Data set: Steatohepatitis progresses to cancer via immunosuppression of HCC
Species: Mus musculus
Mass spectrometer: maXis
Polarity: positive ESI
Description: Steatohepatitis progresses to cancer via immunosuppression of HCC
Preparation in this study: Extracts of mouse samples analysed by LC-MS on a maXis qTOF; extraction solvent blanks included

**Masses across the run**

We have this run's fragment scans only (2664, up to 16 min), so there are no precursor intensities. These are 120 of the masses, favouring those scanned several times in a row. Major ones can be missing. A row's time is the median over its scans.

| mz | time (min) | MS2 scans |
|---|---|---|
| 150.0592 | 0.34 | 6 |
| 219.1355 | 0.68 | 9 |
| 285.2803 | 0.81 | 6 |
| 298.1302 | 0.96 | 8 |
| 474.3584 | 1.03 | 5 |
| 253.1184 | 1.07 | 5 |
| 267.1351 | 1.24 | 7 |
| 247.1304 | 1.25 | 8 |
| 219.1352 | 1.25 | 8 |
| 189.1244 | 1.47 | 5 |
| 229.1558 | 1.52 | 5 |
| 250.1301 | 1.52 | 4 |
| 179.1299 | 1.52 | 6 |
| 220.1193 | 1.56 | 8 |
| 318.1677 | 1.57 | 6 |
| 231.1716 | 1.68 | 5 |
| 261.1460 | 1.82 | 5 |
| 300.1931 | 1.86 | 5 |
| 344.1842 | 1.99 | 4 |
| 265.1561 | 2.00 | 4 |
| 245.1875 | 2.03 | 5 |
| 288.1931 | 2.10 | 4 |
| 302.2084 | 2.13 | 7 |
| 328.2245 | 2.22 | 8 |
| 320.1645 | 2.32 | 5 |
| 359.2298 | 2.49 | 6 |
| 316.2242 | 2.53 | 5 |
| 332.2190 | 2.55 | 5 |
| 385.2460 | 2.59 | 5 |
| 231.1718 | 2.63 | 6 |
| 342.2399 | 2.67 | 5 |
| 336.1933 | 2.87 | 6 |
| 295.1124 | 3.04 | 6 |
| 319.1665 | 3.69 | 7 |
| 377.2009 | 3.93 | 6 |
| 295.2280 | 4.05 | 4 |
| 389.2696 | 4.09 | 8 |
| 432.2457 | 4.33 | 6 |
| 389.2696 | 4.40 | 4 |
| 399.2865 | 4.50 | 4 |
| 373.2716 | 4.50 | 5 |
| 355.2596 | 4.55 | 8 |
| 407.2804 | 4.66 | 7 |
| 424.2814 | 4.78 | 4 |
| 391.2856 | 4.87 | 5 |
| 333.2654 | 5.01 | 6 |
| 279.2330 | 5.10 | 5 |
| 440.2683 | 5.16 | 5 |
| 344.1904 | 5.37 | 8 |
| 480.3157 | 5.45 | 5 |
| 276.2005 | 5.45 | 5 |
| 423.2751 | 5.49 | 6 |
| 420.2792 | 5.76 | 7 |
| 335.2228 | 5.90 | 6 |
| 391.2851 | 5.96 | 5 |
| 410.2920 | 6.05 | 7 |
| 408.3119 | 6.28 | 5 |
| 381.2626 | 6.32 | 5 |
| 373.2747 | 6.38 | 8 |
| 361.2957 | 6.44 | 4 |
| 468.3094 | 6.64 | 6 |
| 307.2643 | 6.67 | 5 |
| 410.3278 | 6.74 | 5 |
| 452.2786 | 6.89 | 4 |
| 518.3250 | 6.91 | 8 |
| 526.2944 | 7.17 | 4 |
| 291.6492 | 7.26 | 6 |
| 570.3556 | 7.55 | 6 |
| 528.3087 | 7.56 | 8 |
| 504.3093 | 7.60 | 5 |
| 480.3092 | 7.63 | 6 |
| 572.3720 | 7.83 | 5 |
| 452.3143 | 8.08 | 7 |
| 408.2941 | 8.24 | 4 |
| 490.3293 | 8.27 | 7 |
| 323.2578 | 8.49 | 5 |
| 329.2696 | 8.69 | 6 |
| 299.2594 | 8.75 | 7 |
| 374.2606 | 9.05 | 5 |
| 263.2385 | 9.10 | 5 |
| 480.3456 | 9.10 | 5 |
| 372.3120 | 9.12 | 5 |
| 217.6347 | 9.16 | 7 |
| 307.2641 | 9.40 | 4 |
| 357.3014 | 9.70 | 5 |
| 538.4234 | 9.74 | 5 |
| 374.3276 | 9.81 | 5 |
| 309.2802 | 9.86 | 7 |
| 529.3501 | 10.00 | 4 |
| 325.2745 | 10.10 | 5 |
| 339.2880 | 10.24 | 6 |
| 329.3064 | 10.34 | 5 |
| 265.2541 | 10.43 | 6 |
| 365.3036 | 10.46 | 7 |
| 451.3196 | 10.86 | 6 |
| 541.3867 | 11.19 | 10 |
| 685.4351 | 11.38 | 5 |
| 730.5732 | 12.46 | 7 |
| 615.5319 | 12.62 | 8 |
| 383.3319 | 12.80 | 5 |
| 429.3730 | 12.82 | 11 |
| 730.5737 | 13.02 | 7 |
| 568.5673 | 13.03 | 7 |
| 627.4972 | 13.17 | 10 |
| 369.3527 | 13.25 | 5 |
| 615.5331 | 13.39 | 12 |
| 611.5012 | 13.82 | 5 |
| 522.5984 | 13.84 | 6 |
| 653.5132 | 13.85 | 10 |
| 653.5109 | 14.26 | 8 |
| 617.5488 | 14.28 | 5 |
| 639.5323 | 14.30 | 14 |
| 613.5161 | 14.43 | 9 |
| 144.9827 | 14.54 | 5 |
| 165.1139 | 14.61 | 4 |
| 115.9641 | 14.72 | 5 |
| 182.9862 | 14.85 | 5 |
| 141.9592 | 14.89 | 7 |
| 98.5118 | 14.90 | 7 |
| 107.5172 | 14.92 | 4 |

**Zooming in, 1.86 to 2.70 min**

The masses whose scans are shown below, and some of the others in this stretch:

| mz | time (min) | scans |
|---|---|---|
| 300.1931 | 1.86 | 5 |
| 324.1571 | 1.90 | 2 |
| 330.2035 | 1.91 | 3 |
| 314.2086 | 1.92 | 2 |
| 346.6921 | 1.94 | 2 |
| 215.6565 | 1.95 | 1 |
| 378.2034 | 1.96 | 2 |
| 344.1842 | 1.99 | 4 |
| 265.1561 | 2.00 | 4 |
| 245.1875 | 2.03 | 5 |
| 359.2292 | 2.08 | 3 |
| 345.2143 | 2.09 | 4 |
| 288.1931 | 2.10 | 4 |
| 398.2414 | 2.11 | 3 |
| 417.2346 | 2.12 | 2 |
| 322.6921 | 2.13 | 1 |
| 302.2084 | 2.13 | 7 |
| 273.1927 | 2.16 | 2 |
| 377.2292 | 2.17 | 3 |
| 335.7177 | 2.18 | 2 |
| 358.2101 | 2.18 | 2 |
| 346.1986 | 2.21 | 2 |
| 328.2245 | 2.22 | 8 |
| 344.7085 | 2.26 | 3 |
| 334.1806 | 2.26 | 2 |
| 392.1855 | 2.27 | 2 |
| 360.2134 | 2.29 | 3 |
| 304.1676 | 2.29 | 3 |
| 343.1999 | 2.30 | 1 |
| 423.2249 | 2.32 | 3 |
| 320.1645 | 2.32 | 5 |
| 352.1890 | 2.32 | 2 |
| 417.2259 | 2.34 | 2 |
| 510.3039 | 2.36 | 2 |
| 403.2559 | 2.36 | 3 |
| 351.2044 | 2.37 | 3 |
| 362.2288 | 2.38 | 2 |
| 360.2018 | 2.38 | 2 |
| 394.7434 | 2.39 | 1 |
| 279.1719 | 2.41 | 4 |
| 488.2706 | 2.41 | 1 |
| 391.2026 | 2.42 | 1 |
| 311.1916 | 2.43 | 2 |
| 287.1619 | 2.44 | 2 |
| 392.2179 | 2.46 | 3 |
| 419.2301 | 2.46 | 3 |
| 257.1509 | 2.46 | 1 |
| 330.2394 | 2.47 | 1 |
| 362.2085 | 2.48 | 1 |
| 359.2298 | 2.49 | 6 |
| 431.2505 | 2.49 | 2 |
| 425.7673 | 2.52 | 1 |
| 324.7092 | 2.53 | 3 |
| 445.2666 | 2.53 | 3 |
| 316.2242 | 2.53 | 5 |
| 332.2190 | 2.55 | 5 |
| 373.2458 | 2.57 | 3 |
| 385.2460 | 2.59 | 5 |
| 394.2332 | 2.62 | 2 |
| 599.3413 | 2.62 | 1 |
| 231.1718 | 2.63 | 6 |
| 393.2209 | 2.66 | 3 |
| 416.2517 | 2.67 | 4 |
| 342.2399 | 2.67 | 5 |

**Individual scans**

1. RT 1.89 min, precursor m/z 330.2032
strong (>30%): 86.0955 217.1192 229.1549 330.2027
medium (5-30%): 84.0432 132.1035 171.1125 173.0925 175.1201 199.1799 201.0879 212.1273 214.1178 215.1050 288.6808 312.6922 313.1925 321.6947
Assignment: Ion C15H28N3O5+, likely [M+H]+ of C15H27N3O5; structure open. Estimated probability 0.91.
Annotated peaks:
  84.0432: C4H6NO+
  86.0955: C5H12N+
  132.1035: C6H14NO2+
  171.1125: C8H15N2O2+
  173.0925: C7H13N2O3+
  199.1799: C11H23N2O+
  201.0879: C8H13N2O4+
  212.1273: C11H18NO3+
  214.1178: C9H16N3O3+
  215.1050: C9H15N2O4+
  217.1192: C9H17N2O4+
  229.1549: C11H21N2O3+
  330.2027: C15H28N3O5+ precursor

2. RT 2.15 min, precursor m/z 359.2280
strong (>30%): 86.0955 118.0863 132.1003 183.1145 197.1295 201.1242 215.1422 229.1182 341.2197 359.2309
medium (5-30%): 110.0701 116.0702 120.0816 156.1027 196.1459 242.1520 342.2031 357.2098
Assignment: Ion C16H31N4O5+, likely [M+H]+ of C16H30N4O5; structure open. Estimated probability 0.93.
Annotated peaks:
  86.0955: C5H12N+
  116.0702: C5H10NO2+
  118.0863: C5H12NO2+
  120.0816: C8H10N+
  156.1027: C8H14NO2+
  183.1145: C9H15N2O2+
  196.1459: C10H18N3O+
  197.1295: C10H17N2O2+
  201.1242: C9H17N2O3+
  229.1182: C10H17N2O4+
  341.2197: C16H29N4O4+
  342.2031: C16H28N3O5+
  359.2309: C16H31N4O5+ precursor

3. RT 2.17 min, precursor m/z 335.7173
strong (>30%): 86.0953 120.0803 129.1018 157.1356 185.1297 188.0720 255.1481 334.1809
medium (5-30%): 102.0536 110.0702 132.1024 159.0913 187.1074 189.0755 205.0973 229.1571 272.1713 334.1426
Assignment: Small ions: 86.0953 C5H12N+. Formula: undetermined. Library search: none.

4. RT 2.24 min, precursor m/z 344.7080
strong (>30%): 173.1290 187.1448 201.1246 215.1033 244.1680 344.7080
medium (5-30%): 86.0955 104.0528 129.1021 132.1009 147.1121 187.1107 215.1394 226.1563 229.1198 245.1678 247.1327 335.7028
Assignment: Small ions: 86.0955 C5H12N+. Formula: undetermined. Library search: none.

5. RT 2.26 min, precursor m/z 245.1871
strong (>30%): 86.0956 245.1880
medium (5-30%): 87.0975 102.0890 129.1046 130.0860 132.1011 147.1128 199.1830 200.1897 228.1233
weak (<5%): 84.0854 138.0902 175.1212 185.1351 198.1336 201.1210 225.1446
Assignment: Ion C12H25N2O3+, likely [M+H]+ of C12H24N2O3; structure open. Estimated probability 0.90. Class: Carboxylic acids and derivatives.
Annotated peaks:
  86.0956: C5H12N+
  130.0860: C6H12NO2+
  132.1011: C6H14NO2+
  147.1128: C6H15N2O2+
  245.1880: C12H25N2O3+ precursor
Chance of each structure for C12H24N2O3 [M+H]+:
  Leucylleucine, CC(C)CC(N)C(=O)NC(CC(C)C)C(=O)O 10%
  H-Leu-Ile-OH, CCC(C)C(NC(=O)C(N)CC(C)C)C(=O)O 7%
  something else 83%

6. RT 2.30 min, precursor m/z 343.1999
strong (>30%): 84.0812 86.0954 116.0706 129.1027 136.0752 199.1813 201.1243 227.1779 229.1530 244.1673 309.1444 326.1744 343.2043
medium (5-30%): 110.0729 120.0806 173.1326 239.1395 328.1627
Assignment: Ion C15H27N4O5+, likely [M+H]+ of C15H26N4O5; structure open. This scan alone may not settle the call. Estimated probability 0.85.
Annotated peaks:
  84.0812: C5H10N+
  86.0954: C5H12N+
  116.0706: C5H10NO2+
  120.0806: C8H10N+
  129.1027: C6H13N2O+
  136.0752: C8H10NO+
  173.1326: C13H17+
  199.1813: C11H23N2O+
  201.1243: C9H17N2O3+
  227.1779: C12H23N2O2+
  239.1395: C12H19N2O3+
  244.1673: C11H22N3O3+
  326.1744: C15H24N3O5+

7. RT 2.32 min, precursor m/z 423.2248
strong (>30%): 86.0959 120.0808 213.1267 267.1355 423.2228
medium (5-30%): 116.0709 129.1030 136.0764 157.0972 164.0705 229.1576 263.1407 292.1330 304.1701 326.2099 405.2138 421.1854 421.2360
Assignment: Ion formula probably C20H31N4O6+. This ion alone may not settle the call. Estimated probability 0.69.
Annotated peaks:
  86.0959: C5H12N+
  116.0709: C5H10NO2+
  120.0808: C8H10N+
  129.1030: C6H13N2O+
  136.0764: C8H10NO+
  157.0972: C7H13N2O2+
  164.0705: C9H10NO2+
  263.1407: C14H19N2O3+
  267.1355: C13H19N2O4+
  292.1330: C19H18NO2+
  326.2099: C16H28N3O4+
  405.2138: C20H29N4O5+
  423.2228: C20H31N4O6+ precursor

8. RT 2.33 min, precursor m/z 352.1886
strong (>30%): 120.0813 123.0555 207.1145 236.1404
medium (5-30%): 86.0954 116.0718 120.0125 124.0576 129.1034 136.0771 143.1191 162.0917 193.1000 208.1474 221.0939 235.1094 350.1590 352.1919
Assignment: Ion formula probably C17H26N3O5+. Estimated probability 0.59.
Annotated peaks:
  86.0954: C5H12N+
  116.0718: C5H10NO2+
  120.0813: C8H10N+
  123.0555: C6H7N2O+
  129.1034: C6H13N2O+
  136.0771: C8H10NO+
  143.1191: C7H15N2O+
  162.0917: C10H12NO+
  193.1000: C15H13+
  207.1145: C11H15N2O2+
  221.0939: C11H13N2O3+
  235.1094: C12H15N2O3+
  236.1404: C12H18N3O2+
  352.1919: C17H26N3O5+ precursor

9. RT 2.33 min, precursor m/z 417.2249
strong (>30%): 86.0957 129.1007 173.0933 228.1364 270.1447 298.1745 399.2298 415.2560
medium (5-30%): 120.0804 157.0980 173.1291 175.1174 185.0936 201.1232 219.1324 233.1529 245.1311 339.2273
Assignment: Small ions: 86.0957 C5H12N+. Formula: undetermined. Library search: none.

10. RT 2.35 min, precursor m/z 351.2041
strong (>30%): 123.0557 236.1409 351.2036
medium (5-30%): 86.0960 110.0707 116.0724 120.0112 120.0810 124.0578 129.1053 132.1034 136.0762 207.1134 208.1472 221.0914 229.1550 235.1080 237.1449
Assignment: Ion formula probably C17H27N4O4+. Estimated probability 0.54.
Annotated peaks:
  86.0960: C5H12N+
  110.0707: C5H8N3+
  120.0810: C8H10N+
  123.0557: C6H7N2O+
  132.1034: C6H14NO2+
  136.0762: C8H10NO+
  207.1134: C11H15N2O2+
  221.0914: C11H13N2O3+
  229.1550: C11H21N2O3+
  235.1080: C12H15N2O3+
  236.1409: C12H18N3O2+
  351.2036: C17H27N4O4+ precursor

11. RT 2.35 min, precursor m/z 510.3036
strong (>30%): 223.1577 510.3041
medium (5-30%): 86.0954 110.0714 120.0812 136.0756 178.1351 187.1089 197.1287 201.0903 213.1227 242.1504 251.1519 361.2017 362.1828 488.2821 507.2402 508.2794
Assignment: Ion formula probably C23H40N7O6+. This scan alone may not settle the call. Estimated probability 0.73.
Annotated peaks:
  86.0954: C5H12N+
  110.0714: C5H8N3+
  120.0812: C8H10N+
  136.0756: C8H10NO+
  178.1351: C10H16N3+
  187.1089: C8H15N2O3+
  197.1287: C10H17N2O2+
  242.1504: C11H20N3O3+
  362.1828: C17H24N5O4+
  510.3041: C23H40N7O6+ precursor

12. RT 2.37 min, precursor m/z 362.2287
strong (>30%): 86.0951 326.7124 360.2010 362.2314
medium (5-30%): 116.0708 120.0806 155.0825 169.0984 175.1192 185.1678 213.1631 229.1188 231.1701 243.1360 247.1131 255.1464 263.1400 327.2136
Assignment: Small ions: 116.0708 C5H10NO2+. Formula: undetermined. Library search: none.

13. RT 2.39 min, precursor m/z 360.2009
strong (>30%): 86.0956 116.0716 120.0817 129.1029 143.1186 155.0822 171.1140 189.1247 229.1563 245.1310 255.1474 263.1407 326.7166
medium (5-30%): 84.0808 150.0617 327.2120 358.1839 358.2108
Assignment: Small ions: 120.0817 C8H10N+, 116.0716 C5H10NO2+, 86.0956 C5H12N+, 84.0808 C5H10N+. Formula: undetermined. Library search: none.

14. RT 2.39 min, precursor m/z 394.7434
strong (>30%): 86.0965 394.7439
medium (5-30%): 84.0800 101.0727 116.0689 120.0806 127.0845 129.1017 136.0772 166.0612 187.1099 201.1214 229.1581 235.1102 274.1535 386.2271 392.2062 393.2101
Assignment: Small ions: 136.0772 C8H10NO+, 101.0727 C4H9N2O+, 86.0965 C5H12N+, 84.0800 C5H10N+. Formula: undetermined. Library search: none.

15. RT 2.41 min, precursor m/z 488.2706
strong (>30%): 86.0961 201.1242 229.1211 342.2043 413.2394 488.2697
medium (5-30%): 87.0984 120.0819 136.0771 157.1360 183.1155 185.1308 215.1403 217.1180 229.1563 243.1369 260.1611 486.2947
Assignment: Ion formula probably C21H38N5O8+. Estimated probability 0.69.
Annotated peaks:
  86.0961: C5H12N+
  120.0819: C8H10N+
  136.0771: C8H10NO+
  201.1242: C9H17N2O3+
  215.1403: C10H19N2O3+
  217.1180: C9H17N2O4+
  229.1563: C11H21N2O3+
  260.1611: C11H22N3O4+
  342.2043: C16H28N3O5+
  413.2394: C19H33N4O6+
  488.2697: C21H38N5O8+ precursor

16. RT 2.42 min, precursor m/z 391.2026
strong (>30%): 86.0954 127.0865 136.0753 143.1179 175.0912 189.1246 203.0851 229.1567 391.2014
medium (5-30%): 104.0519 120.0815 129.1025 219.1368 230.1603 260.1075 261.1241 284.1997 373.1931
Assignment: Ion C16H31N4O5S+, likely [M+H]+ of C16H30N4O5S; structure open. Estimated probability 0.77.
Annotated peaks:
  86.0954: C5H12N+
  104.0519: C4H10NS+
  120.0815: C8H10N+
  127.0865: C6H11N2O+
  129.1025: C6H13N2O+
  136.0753: C8H10NO+
  143.1179: C7H15N2O+
  175.0912: C7H15N2OS+
  189.1246: C8H17N2O3+
  219.1368: C14H19O2+
  229.1567: C11H21N2O3+
  260.1075: C10H18N3O3S+
  261.1241: C14H17N2O3+
  284.1997: C14H26N3O3+
  373.1931: C16H29N4O4S+
  391.2014: C16H31N4O5S+ precursor
Chance of each structure for C16H30N4O5S [M+H]+:
  CCC(C)C(NC(=O)CNC(=O)C(CCSC)NC(=O)C(C)N)C(=O)O (in silico) 6%
  CCC(C)C(NC(=O)CNC(=O)C(CCSC)NC(=O)CCN)C(=O)O 6%
  something else 88%

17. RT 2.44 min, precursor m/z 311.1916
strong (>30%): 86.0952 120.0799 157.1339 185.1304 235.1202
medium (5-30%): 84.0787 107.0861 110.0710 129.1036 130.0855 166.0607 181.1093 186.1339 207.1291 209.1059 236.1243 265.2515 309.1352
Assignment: Small ions: 129.1036 C6H13N2O+, 107.0861 C8H11+. Formula: undetermined. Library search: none.

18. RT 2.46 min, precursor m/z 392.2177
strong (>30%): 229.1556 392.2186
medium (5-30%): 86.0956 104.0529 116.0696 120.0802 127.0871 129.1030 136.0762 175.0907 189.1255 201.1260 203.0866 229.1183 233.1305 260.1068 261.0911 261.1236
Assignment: [M+H]+ of C20H29N3O5; a weak lead is Tyr-Pro-Ile, CCC(C)C(NC(=O)C1CCCN1C(=O)C(N)Cc1ccc(O)cc1)C(=O)O or something close to it. Estimated probability 0.50.
Annotated peaks:
  86.0956: C5H12N+
  116.0696: C5H10NO2+
  120.0802: C8H10N+
  127.0871: C6H11N2O+
  129.1030: C6H13N2O+
  136.0762: C8H10NO+
  189.1255: C8H17N2O3+
  203.0866: C16H11+
  229.1183: C10H17N2O4+
  229.1556: C11H21N2O3+
  233.1305: C13H17N2O2+
  260.1068: C18H14NO+
  261.1236: C14H17N2O3+
  392.2186: C20H30N3O5+ precursor
Chance of each structure for C20H29N3O5 [M+H]+:
  Tyr-Pro-Ile, CCC(C)C(NC(=O)C1CCCN1C(=O)C(N)Cc1ccc(O)cc1)C(=O)O 8%
  Tyr-Pro-Leu, CC(C)CC(NC(=O)C1CCCN1C(=O)C(N)Cc1ccc(O)cc1)C(=O)O 7%
  something else 85%

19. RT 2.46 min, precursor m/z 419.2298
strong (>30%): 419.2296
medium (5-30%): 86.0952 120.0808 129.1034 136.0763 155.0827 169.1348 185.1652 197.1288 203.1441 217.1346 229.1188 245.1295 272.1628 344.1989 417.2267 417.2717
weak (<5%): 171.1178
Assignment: Ion C21H31N4O5+, likely [M+H]+ of C21H30N4O5; structure open. Estimated probability 0.82.
Annotated peaks:
  120.0808: C8H10N+
  129.1034: C6H13N2O+
  136.0763: C8H10NO+
  155.0827: C7H11N2O2+
  169.1348: C9H17N2O+
  171.1178: C13H15+
  185.1652: C10H21N2O+
  197.1288: C10H17N2O2+
  203.1441: C14H19O+
  217.1346: C13H17N2O+
  229.1188: C10H17N2O4+
  245.1295: C14H17N2O2+
  344.1989: C19H26N3O3+
  419.2296: C21H31N4O5+ precursor
Chance of each structure for C21H30N4O5 [M+H]+:
  CC(C)C(NC(=O)C1CCCN1C(=O)C(N)Cc1ccccc1)C(=O)NCC(=O)O (in silico) 13%
  something else 87%

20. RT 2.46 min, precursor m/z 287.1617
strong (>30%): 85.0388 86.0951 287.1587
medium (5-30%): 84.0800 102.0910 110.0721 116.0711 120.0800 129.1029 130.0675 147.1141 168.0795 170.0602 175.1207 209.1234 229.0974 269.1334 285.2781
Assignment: Ion formula probably C13H23N2O5+. The call may need more than this one scan. Estimated probability 0.52.
Annotated peaks:
  84.0800: C5H10N+
  85.0388: C3H5N2O+
  102.0910: C5H12NO+
  116.0711: C5H10NO2+
  120.0800: C8H10N+
  129.1029: C6H13N2O+
  147.1141: C6H15N2O2+
  170.0602: C11H8NO+
  287.1587: C13H23N2O5+ precursor

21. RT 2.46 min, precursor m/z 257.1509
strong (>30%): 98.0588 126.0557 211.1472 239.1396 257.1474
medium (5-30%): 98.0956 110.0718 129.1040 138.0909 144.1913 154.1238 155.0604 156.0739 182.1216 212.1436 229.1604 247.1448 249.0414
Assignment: Losses from the precursor: H2O to 239.1396, CH2O2 to 211.1472. Small ions: 129.1040 C6H13N2O+, 98.0956 C6H12N+. Formula: undetermined. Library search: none.

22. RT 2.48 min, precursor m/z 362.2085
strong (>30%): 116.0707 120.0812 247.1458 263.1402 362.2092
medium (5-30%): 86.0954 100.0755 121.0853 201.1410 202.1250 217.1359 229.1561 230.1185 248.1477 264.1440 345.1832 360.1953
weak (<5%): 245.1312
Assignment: [M+H]+ of C19H27N3O4; a weak lead is Val-Phe-Pro, CC(C)C(N)C(=O)NC(Cc1ccccc1)C(=O)N1CCCC1C(=O)O or something close to it. Estimated probability 0.51. Class: Carboxylic acids and derivatives.
Annotated peaks:
  86.0954: C5H12N+
  100.0755: C5H10NO+
  116.0707: C5H10NO2+
  120.0812: C8H10N+
  201.1410: C13H17N2+
  202.1250: C13H16NO+
  217.1359: C13H17N2O+
  229.1561: C11H21N2O3+
  230.1185: C14H16NO2+
  245.1312: C14H17N2O2+
  247.1458: C14H19N2O2+
  263.1402: C14H19N2O3+
  345.1832: C19H25N2O4+
  362.2092: C19H28N3O4+ precursor

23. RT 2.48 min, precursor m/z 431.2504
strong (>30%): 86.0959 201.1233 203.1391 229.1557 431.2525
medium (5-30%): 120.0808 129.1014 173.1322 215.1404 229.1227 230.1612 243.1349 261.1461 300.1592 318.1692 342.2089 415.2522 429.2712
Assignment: Ion C19H35N4O7+, likely [M+H]+ of C19H34N4O7; structure open. Estimated probability 0.96.
Annotated peaks:
  86.0959: C5H12N+
  120.0808: C8H10N+
  129.1014: C6H13N2O+
  173.1322: C13H17+
  201.1233: C9H17N2O3+
  203.1391: C9H19N2O3+
  215.1404: C10H19N2O3+
  229.1227: C15H17O2+
  229.1557: C11H21N2O3+
  243.1349: C11H19N2O4+
  261.1461: C11H21N2O5+
  300.1592: C18H22NO3+
  431.2525: C19H35N4O7+ precursor

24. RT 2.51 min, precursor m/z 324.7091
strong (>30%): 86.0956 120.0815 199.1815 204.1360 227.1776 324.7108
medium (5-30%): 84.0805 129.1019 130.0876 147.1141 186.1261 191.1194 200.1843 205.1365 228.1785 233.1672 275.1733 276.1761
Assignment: Small ions: 120.0815 C8H10N+, 86.0956 C5H12N+, 84.0805 C5H10N+. Formula: undetermined. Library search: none.

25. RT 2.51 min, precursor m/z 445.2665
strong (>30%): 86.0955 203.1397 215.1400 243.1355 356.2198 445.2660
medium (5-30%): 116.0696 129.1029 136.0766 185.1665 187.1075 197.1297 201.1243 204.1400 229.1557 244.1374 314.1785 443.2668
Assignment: Ion C20H37N4O7+, likely [M+H]+ of C20H36N4O7; structure open. Estimated probability 0.97.
Annotated peaks:
  86.0955: C5H12N+
  129.1029: C6H13N2O+
  136.0766: C8H10NO+
  185.1665: C10H21N2O+
  187.1075: C8H15N2O3+
  197.1297: C10H17N2O2+
  201.1243: C9H17N2O3+
  203.1397: C9H19N2O3+
  204.1400: C13H18NO+
  215.1400: C10H19N2O3+
  229.1557: C11H21N2O3+
  243.1355: C11H19N2O4+
  314.1785: C19H24NO3+
  356.2198: C17H30N3O5+
  445.2660: C20H37N4O7+ precursor

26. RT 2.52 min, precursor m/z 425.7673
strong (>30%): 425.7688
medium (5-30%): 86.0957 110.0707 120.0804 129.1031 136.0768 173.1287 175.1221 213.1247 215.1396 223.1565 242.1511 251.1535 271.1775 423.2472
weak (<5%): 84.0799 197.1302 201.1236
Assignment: Small ions: 86.0957 C5H12N+, 84.0799 C5H10N+. Formula: undetermined. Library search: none.

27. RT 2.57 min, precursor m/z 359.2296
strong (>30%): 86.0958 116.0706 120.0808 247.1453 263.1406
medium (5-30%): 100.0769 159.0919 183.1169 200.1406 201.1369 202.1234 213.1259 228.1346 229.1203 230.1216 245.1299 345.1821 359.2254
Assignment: Ion formula probably C16H31N4O5+. Estimated probability 0.59.
Annotated peaks:
  86.0958: C5H12N+
  100.0769: C5H10NO+
  116.0706: C5H10NO2+
  120.0808: C8H10N+
  159.0919: C10H11N2+
  183.1169: C14H15+
  200.1406: C9H18N3O2+
  202.1234: C13H16NO+
  228.1346: C10H18N3O3+
  229.1203: C10H17N2O4+
  245.1299: C14H17N2O2+
  247.1453: C14H19N2O2+
  263.1406: C14H19N2O3+

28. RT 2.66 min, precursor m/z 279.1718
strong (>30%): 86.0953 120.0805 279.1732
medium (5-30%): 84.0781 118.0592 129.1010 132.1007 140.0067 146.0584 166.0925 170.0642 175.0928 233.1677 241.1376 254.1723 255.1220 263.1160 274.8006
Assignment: Ion C15H23N2O3+, likely [M+H]+ of C15H22N2O3; structure open. Estimated probability 0.83.
Annotated peaks:
  86.0953: C5H12N+
  120.0805: C8H10N+
  279.1732: C15H23N2O3+ precursor

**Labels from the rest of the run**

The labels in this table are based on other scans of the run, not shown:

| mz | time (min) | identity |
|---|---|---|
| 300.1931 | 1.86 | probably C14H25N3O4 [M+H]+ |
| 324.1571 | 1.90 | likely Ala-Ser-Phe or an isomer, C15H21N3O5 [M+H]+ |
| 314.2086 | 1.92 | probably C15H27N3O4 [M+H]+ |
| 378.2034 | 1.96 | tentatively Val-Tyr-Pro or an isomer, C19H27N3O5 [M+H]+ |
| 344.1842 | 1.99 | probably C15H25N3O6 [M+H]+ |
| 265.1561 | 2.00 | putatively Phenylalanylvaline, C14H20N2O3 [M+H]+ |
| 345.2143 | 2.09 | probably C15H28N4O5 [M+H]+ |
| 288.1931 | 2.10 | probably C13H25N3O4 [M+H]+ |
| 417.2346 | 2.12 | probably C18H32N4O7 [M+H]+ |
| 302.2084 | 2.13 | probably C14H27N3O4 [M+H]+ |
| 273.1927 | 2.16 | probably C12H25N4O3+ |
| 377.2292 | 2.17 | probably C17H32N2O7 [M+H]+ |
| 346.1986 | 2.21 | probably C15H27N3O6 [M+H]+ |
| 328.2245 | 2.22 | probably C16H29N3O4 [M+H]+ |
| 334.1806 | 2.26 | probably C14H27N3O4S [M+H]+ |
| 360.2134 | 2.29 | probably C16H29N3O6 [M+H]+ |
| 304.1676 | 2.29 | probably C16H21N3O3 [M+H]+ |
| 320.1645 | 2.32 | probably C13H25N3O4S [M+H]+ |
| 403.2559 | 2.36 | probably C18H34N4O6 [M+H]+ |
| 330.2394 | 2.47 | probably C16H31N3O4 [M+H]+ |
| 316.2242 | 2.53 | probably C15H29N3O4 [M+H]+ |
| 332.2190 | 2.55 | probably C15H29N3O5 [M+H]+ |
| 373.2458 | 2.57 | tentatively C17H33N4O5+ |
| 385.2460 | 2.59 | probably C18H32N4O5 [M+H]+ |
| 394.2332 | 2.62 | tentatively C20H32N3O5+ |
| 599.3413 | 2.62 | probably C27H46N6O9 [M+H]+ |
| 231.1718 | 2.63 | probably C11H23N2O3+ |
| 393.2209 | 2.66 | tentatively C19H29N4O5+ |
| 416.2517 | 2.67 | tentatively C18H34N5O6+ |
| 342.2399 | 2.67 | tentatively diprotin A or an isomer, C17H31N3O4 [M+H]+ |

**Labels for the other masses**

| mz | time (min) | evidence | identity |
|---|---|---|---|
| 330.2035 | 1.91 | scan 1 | probably C15H27N3O5 [M+H]+ |
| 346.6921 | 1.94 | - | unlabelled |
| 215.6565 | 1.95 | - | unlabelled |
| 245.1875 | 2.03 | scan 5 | probably C12H24N2O3 [M+H]+ |
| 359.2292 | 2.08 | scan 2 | probably C16H30N4O5 [M+H]+ |
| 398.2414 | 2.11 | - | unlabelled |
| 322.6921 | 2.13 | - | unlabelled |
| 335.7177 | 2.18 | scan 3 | unlabelled |
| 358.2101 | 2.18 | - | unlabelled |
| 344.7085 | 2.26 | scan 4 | unlabelled |
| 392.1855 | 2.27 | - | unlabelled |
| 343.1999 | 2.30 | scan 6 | probably C15H26N4O5 [M+H]+ |
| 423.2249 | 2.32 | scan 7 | tentatively C20H31N4O6+ |
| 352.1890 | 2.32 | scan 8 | tentatively C17H26N3O5+ |
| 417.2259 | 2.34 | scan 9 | unlabelled |
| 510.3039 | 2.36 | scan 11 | tentatively C23H40N7O6+ |
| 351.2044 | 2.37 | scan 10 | tentatively C17H27N4O4+ |
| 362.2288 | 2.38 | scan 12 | unlabelled |
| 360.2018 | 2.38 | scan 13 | unlabelled |
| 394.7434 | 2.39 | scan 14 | unlabelled |
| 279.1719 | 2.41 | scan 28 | probably C15H22N2O3 [M+H]+ |
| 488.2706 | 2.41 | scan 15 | tentatively C21H38N5O8+ |
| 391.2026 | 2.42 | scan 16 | probably C16H30N4O5S [M+H]+ |
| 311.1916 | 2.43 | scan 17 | unlabelled |
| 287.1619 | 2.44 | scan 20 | tentatively C13H23N2O5+ |
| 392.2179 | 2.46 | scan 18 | tentatively Tyr-Pro-Ile or an isomer, C20H29N3O5 [M+H]+ |
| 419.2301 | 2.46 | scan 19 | probably C21H30N4O5 [M+H]+ |
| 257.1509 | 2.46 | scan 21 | unlabelled |
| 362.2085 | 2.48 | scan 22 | tentatively Val-Phe-Pro or an isomer, C19H27N3O4 [M+H]+ |
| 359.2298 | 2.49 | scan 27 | tentatively C16H31N4O5+ |
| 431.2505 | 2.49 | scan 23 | probably C19H34N4O7 [M+H]+ |
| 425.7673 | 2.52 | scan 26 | unlabelled |
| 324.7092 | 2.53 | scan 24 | unlabelled |
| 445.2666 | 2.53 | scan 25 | probably C20H36N4O7 [M+H]+ |